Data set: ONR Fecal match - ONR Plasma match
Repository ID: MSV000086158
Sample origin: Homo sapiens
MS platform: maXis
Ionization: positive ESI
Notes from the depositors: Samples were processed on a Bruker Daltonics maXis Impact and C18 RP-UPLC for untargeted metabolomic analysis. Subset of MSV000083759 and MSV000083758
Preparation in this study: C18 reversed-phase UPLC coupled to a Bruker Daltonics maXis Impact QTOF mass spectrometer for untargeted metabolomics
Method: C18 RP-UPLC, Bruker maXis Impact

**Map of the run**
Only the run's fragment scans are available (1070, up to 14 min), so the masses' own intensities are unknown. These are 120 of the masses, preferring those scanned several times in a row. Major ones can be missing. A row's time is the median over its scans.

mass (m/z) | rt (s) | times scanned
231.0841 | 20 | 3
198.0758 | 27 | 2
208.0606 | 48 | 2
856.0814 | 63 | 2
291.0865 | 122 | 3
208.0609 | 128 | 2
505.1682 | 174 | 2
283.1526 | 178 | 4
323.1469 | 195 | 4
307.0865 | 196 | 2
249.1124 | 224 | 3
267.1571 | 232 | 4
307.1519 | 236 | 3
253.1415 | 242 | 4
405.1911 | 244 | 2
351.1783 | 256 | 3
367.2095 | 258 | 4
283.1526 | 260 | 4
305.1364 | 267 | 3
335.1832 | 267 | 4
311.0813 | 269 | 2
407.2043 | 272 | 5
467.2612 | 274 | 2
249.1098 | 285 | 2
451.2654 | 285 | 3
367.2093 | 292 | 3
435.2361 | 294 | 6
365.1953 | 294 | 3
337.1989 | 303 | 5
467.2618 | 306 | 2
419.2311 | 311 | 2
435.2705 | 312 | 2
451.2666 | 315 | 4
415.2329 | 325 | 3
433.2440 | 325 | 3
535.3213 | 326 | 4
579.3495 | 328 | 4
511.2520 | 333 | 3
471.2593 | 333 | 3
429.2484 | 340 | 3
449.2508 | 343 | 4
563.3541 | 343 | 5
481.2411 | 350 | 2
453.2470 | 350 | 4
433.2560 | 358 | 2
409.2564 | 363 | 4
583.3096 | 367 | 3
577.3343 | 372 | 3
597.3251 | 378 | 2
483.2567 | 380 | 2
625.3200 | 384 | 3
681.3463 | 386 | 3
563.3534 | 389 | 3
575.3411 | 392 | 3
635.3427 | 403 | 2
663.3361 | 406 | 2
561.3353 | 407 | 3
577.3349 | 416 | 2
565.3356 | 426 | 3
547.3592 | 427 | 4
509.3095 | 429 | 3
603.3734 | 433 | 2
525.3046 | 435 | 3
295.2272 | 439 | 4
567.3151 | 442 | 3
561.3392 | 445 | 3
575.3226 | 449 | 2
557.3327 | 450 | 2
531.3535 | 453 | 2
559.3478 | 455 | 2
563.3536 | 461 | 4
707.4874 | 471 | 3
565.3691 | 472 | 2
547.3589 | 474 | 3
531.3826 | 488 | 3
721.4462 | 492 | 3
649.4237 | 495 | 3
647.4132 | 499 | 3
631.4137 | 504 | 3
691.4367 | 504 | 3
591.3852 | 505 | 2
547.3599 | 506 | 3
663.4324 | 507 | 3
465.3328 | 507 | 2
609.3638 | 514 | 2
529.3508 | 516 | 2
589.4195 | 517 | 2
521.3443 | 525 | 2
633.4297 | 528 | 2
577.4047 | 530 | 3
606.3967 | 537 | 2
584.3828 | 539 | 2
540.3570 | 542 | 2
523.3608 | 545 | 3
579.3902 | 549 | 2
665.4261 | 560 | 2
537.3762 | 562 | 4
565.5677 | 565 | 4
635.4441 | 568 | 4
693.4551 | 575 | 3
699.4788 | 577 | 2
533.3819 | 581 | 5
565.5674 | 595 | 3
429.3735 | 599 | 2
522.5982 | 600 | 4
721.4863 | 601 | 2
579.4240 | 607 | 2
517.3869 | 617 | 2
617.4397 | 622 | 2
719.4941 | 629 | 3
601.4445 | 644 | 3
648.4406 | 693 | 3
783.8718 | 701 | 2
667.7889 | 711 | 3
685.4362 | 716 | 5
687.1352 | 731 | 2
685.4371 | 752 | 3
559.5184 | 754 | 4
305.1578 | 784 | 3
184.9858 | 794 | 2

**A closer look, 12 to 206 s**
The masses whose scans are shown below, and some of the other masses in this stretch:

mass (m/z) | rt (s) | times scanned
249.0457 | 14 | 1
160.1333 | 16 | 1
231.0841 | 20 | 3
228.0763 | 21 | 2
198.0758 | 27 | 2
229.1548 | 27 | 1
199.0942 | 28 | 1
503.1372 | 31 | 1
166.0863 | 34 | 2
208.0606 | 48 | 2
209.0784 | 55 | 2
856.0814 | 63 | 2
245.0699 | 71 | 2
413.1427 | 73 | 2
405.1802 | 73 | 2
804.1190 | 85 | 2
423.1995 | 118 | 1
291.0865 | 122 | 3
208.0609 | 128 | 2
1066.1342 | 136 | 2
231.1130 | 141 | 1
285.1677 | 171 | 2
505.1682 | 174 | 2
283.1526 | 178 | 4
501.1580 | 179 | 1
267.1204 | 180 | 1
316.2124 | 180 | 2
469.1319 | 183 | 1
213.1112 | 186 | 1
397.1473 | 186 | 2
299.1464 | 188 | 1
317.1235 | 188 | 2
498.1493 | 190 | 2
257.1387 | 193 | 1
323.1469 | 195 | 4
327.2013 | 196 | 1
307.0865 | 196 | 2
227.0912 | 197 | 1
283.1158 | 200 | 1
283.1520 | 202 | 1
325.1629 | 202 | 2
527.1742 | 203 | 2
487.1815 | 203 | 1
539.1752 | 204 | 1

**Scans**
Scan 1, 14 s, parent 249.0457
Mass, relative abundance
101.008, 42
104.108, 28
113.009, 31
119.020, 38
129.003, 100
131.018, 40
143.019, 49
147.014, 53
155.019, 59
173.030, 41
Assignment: No annotation.

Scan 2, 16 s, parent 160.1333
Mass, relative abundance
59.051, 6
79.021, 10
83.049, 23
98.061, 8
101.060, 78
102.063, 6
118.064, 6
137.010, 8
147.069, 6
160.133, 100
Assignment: Neutral losses: C3H9N to 101.060. The ion is C8H18NO2+. A better scan would help confirm this. Confidence 0.97.

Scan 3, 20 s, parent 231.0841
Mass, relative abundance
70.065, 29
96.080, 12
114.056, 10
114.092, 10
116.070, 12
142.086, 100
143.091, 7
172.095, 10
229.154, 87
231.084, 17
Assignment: Fragments with one fitting formula: 70.065 C4H8N+. Commonly read as 70.065 (proline immonium), though other structures fit.

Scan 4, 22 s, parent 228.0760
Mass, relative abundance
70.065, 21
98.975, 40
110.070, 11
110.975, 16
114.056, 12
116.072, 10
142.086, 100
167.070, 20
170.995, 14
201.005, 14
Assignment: Probably not a sample metabolite as such: calcium adduct ion, CaC5H18NO6+. Confidence 0.59.

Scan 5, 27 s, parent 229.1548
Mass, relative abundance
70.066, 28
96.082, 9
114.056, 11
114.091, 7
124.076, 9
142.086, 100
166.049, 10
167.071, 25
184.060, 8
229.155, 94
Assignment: Tentative composition C11H21N2O3+. This spectrum alone may not be enough to confirm it. Confidence 0.83.

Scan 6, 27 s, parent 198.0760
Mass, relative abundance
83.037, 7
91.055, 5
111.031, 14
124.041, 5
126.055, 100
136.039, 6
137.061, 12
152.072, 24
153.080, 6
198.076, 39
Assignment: Neutral losses: CH2O2 to 152.072. Tentative composition C9H12NO4+. Confidence 0.62.

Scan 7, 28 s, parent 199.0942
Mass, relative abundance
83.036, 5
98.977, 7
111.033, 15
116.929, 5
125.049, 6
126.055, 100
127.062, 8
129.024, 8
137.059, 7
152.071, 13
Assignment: Fragments with one fitting formula: 152.071 C8H10NO2+, 126.055 C6H8NO2+.

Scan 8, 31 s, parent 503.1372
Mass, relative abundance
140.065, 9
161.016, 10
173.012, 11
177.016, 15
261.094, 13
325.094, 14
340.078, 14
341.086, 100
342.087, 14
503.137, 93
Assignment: C19H28NaO14+; most likely C19H28O14 as [M+Na]+. No structure assigned.

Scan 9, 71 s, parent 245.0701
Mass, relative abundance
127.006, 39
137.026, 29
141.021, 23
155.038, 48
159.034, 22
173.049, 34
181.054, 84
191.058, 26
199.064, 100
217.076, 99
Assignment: Neutral losses: CO to 217.076, CH2O2 to 199.064, CH2O2 + H2O to 181.054.

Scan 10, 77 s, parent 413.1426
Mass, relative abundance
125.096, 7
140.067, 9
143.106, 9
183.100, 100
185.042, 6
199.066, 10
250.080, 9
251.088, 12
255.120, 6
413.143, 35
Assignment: Tentative composition C17H26NaO10+. This spectrum alone may not be enough to confirm it. Confidence 0.66.
Chance of each structure for C17H26O10 [M+Na]+: COc1cc(CC(O)CO)cc(OC)c1OC1OC(CO)C(O)C(O)C1O: 16% | other: 84%

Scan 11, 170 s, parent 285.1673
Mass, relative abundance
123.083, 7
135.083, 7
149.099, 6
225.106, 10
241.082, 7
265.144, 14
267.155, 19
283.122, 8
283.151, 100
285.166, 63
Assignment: No confident match or formula.

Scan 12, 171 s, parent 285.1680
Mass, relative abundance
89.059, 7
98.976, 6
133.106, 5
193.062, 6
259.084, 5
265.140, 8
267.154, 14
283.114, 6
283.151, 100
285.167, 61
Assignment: No confident match or formula.

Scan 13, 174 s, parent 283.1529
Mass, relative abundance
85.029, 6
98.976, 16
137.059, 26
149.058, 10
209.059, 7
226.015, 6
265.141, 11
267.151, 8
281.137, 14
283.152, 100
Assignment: Fragments with one fitting formula: 85.029 C4H5O2+.

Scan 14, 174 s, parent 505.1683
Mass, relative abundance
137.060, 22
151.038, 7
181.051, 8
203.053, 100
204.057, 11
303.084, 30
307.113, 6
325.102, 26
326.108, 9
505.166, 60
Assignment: [M+Na]+ of C23H30O11; a weak lead is Hovetrichoside A, COc1cc(C(CO)C(OC2OC(CO)C(O)C(O)C2O)c2ccc(O)c(OC)c2)ccc1O or something close to it. Confidence 0.60. Class: Stilbenes.

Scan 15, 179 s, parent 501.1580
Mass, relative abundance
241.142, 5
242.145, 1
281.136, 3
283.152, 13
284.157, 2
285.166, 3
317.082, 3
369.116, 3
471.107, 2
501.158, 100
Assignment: Neutral losses: C5H8O4 to 369.116. C20H30NaO13+; most likely C20H30O13 as [M+Na]+. No structure assigned. A better scan would help confirm this. Confidence 0.73.

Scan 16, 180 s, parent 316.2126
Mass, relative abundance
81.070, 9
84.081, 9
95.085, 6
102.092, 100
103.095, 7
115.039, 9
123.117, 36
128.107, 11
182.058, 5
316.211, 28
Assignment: C16H30NO5+; most likely C16H29NO5 as [M+H]+. No structure assigned. Confidence 0.88.
Chance of each structure for C16H29NO5 [M+H]+: COC(=O)CCC(=O)OCCN1C(C)(C)CC(O)CC1(C)C: 11% | CC1(C)CC(OC(=O)CCCC(=O)O)CC(C)(C)N1CCO (in silico): 3% | COC(=O)CCC(=O)OC1CC(C)(C)N(CCO)C(C)(C)C1 (in silico): 3% | other: 83%

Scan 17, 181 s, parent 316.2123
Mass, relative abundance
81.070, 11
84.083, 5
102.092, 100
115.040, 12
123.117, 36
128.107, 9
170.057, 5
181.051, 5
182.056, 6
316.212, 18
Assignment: C16H30NO5+; most likely C16H29NO5 as [M+H]+. No structure assigned. Confidence 0.87.
Chance of each structure for C16H29NO5 [M+H]+: COC(=O)CCC(=O)OCCN1C(C)(C)CC(O)CC1(C)C: 11% | CC1(C)CC(OC(=O)CCCC(=O)O)CC(C)(C)N1CCO (in silico): 3% | COC(=O)CCC(=O)OC1CC(C)(C)N(CCO)C(C)(C)C1 (in silico): 3% | other: 83%

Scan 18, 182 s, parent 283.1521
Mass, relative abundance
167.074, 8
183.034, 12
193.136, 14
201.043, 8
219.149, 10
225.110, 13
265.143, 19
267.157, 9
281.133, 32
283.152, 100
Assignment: Neutral losses: H2O to 265.143. Tentative composition C13H24NaO5+. Possibly formed in the source.

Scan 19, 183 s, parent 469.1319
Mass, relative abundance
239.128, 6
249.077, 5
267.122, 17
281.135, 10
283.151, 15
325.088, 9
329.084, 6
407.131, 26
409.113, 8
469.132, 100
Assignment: Fragment formulas: 409.113 C19H21O10+, 407.131 C18H24NaO9+, 329.084 C12H18NaO9+, 267.122 C12H20NaO5+, 239.128 C13H19O4+. Tentative composition C19H26NaO12+. Confidence 0.80.

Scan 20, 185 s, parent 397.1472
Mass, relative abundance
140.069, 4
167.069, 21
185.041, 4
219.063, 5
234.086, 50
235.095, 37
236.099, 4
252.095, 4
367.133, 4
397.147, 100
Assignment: Neutral losses: C6H10O5 to 235.095. Tentative composition C17H26NaO9+. A better scan would help confirm this. Confidence 0.69.

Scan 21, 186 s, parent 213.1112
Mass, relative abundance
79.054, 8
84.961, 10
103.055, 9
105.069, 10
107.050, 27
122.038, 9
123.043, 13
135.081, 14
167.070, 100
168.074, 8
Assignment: Neutral losses: C2H6O to 167.070. Fragments with one fitting formula: 135.081 C9H11O+, 79.054 C6H7+.

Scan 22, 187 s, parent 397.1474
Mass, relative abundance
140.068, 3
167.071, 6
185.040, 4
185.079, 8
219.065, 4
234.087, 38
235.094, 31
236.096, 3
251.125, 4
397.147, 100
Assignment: Neutral losses: C6H10O5 to 235.094. Assigned ions: 251.125 C12H20NaO4+, 235.094 C11H16NaO4+, 185.079 C7H14NaO4+, 167.071 C9H11O3+. [M+Na]+ of C17H26O9; a weak lead is Dihydrosyringin, COc1cc(CCCO)cc(OC)c1OC1OC(CO)C(O)C(O)C1O or something close to it. Confidence 0.50. Class: Organooxygen compounds.

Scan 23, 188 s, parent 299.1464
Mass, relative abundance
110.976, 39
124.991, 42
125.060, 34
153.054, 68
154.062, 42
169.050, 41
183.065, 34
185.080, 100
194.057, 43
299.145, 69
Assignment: Not annotated.

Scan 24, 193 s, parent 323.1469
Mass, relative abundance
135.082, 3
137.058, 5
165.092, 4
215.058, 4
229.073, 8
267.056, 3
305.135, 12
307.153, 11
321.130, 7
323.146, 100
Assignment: C15H24NaO6+; most likely C15H24O6 as [M+Na]+. No structure assigned.

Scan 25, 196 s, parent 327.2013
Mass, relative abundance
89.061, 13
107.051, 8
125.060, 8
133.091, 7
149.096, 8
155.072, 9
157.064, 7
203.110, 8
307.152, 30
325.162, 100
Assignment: Tentative composition C14H31O8+. Some main peaks are unassigned, so the spectrum may be mixed.

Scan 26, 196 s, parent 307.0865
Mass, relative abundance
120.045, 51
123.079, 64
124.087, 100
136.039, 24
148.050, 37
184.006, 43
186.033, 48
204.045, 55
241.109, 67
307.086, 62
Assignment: Assigned ions: 241.109 C13H13N4O+, 204.045 C6H10N3O3S+, 124.087 C6H10N3+. Likely Cc1cc(C)nc(NS(=O)(=O)c2ccc(NC=O)cc2)n1 (C13H14N4O3S, [M+H]+). Confidence 0.72. Class: Benzene and substituted derivatives.
Chance of each structure for C13H14N4O3S [M+H]+: Cc1cc(C)nc(NS(=O)(=O)c2ccc(NC=O)cc2)n1: 72% | other: 28%

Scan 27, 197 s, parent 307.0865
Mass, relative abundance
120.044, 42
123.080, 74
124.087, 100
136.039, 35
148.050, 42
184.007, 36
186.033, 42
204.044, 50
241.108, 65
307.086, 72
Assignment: Likely Cc1cc(C)nc(NS(=O)(=O)c2ccc(NC=O)cc2)n1 (C13H14N4O3S, [M+H]+). Confidence 0.72. Class: Benzene and substituted derivatives.
Chance of each structure for C13H14N4O3S [M+H]+: Cc1cc(C)nc(NS(=O)(=O)c2ccc(NC=O)cc2)n1: 72% | other: 28%

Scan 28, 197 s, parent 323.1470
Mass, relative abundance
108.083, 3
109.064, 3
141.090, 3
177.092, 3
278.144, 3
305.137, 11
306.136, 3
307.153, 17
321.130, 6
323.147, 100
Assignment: Neutral losses: H2O to 305.137. Tentative composition C15H24NaO6+.

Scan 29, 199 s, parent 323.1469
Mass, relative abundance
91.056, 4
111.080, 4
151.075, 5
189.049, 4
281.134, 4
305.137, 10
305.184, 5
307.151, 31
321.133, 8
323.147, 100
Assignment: Neutral losses: H2O to 305.137. Tentative composition C15H24NaO6+.

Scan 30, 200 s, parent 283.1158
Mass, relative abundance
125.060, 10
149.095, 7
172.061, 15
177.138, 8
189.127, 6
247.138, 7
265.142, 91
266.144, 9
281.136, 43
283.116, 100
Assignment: Fragments with one fitting formula: 125.060 C7H9O2+.

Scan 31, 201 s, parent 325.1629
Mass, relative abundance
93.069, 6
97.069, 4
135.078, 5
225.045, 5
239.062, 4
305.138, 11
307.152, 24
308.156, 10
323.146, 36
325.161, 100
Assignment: Neutral losses: H2O to 307.152. Tentative composition C15H26NaO6+. A better scan would help confirm this.

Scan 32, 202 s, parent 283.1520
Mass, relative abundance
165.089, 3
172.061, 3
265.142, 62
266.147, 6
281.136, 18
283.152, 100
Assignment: Neutral losses: H2O to 265.142. Tentative composition C13H24NaO5+. Confidence 0.71.

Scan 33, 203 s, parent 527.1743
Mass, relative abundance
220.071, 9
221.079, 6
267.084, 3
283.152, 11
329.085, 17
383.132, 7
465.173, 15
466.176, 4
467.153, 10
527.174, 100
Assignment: Neutral losses: C2H4O2 to 467.153. C22H32NaO13+; most likely C22H32O13 as [M+Na]+. No structure assigned. Confidence 0.75.
Chance of each structure for C22H32O13 [M+Na]+: COc1cc(CC(O)CO)ccc1OC1OC(COC(=O)CC(C)(O)CC(=O)O)C(O)C(O)C1O (in silico): 10% | other: 90%

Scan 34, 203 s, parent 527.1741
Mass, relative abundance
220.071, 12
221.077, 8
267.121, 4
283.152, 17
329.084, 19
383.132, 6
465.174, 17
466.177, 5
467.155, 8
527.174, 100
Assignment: C22H32NaO13+; most likely C22H32O13 as [M+Na]+. No structure assigned. Confidence 0.75.
Chance of each structure for C22H32O13 [M+Na]+: COc1cc(CC(O)CO)ccc1OC1OC(COC(=O)CC(C)(O)CC(=O)O)C(O)C(O)C1O (in silico): 10% | other: 90%

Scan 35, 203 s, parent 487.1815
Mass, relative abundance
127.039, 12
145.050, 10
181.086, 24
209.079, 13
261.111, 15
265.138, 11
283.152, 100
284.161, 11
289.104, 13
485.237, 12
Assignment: Fragments with one fitting formula: 145.050 C6H9O4+, 127.039 C6H7O3+.

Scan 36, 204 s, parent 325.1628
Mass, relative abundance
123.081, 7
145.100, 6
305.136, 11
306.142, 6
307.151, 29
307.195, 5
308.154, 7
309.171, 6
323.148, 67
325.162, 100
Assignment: Tentative composition C15H26NaO6+. A better scan would help confirm this.

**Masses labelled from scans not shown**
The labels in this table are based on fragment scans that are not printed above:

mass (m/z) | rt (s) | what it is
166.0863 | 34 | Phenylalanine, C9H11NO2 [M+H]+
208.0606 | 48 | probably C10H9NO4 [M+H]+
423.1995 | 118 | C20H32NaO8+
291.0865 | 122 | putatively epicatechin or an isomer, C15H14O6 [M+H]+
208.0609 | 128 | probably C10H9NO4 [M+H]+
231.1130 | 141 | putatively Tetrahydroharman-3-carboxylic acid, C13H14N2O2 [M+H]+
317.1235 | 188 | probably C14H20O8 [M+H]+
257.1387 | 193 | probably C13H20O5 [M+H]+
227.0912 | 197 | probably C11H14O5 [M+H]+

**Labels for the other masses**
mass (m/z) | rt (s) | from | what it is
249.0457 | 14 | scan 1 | unlabelled
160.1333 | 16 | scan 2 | probably C8H18NO2+
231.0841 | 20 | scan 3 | unlabelled
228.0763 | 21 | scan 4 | probably a calcium adduct ion
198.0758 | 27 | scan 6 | tentatively C9H12NO4+
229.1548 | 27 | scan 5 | tentatively C11H21N2O3+
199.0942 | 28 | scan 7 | unlabelled
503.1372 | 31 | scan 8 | probably C19H28O14 [M+Na]+
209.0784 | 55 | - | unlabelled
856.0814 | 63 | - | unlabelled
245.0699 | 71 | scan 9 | unlabelled
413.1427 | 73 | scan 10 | tentatively C17H26NaO10+
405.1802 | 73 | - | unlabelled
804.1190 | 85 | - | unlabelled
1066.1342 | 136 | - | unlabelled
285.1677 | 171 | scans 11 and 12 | unlabelled
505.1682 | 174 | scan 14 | tentatively Hovetrichoside A or an isomer, C23H30O11 [M+Na]+
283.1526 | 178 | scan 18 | tentatively C13H24NaO5+
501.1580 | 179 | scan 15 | probably C20H30O13 [M+Na]+
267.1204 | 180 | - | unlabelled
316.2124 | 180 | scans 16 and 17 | probably C16H29NO5 [M+H]+
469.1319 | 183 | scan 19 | tentatively C19H26NaO12+
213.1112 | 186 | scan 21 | unlabelled
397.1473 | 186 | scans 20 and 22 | tentatively Dihydrosyringin or an isomer, C17H26O9 [M+Na]+
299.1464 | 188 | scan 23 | unlabelled
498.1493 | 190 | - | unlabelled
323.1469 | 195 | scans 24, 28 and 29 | probably C15H24O6 [M+Na]+
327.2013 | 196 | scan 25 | tentatively C14H31O8+ (the spectrum may be mixed), in a PEG-type series, so probably a contaminant
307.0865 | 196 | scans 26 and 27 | likely Cc1cc(C)nc(NS(=O)(=O)c2ccc(NC=O)cc2)n1, C13H14N4O3S [M+H]+
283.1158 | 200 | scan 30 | unlabelled
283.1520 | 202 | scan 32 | tentatively C13H24NaO5+
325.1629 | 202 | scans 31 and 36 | tentatively C15H26NaO6+
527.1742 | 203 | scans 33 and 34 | probably C22H32O13 [M+Na]+
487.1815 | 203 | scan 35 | unlabelled
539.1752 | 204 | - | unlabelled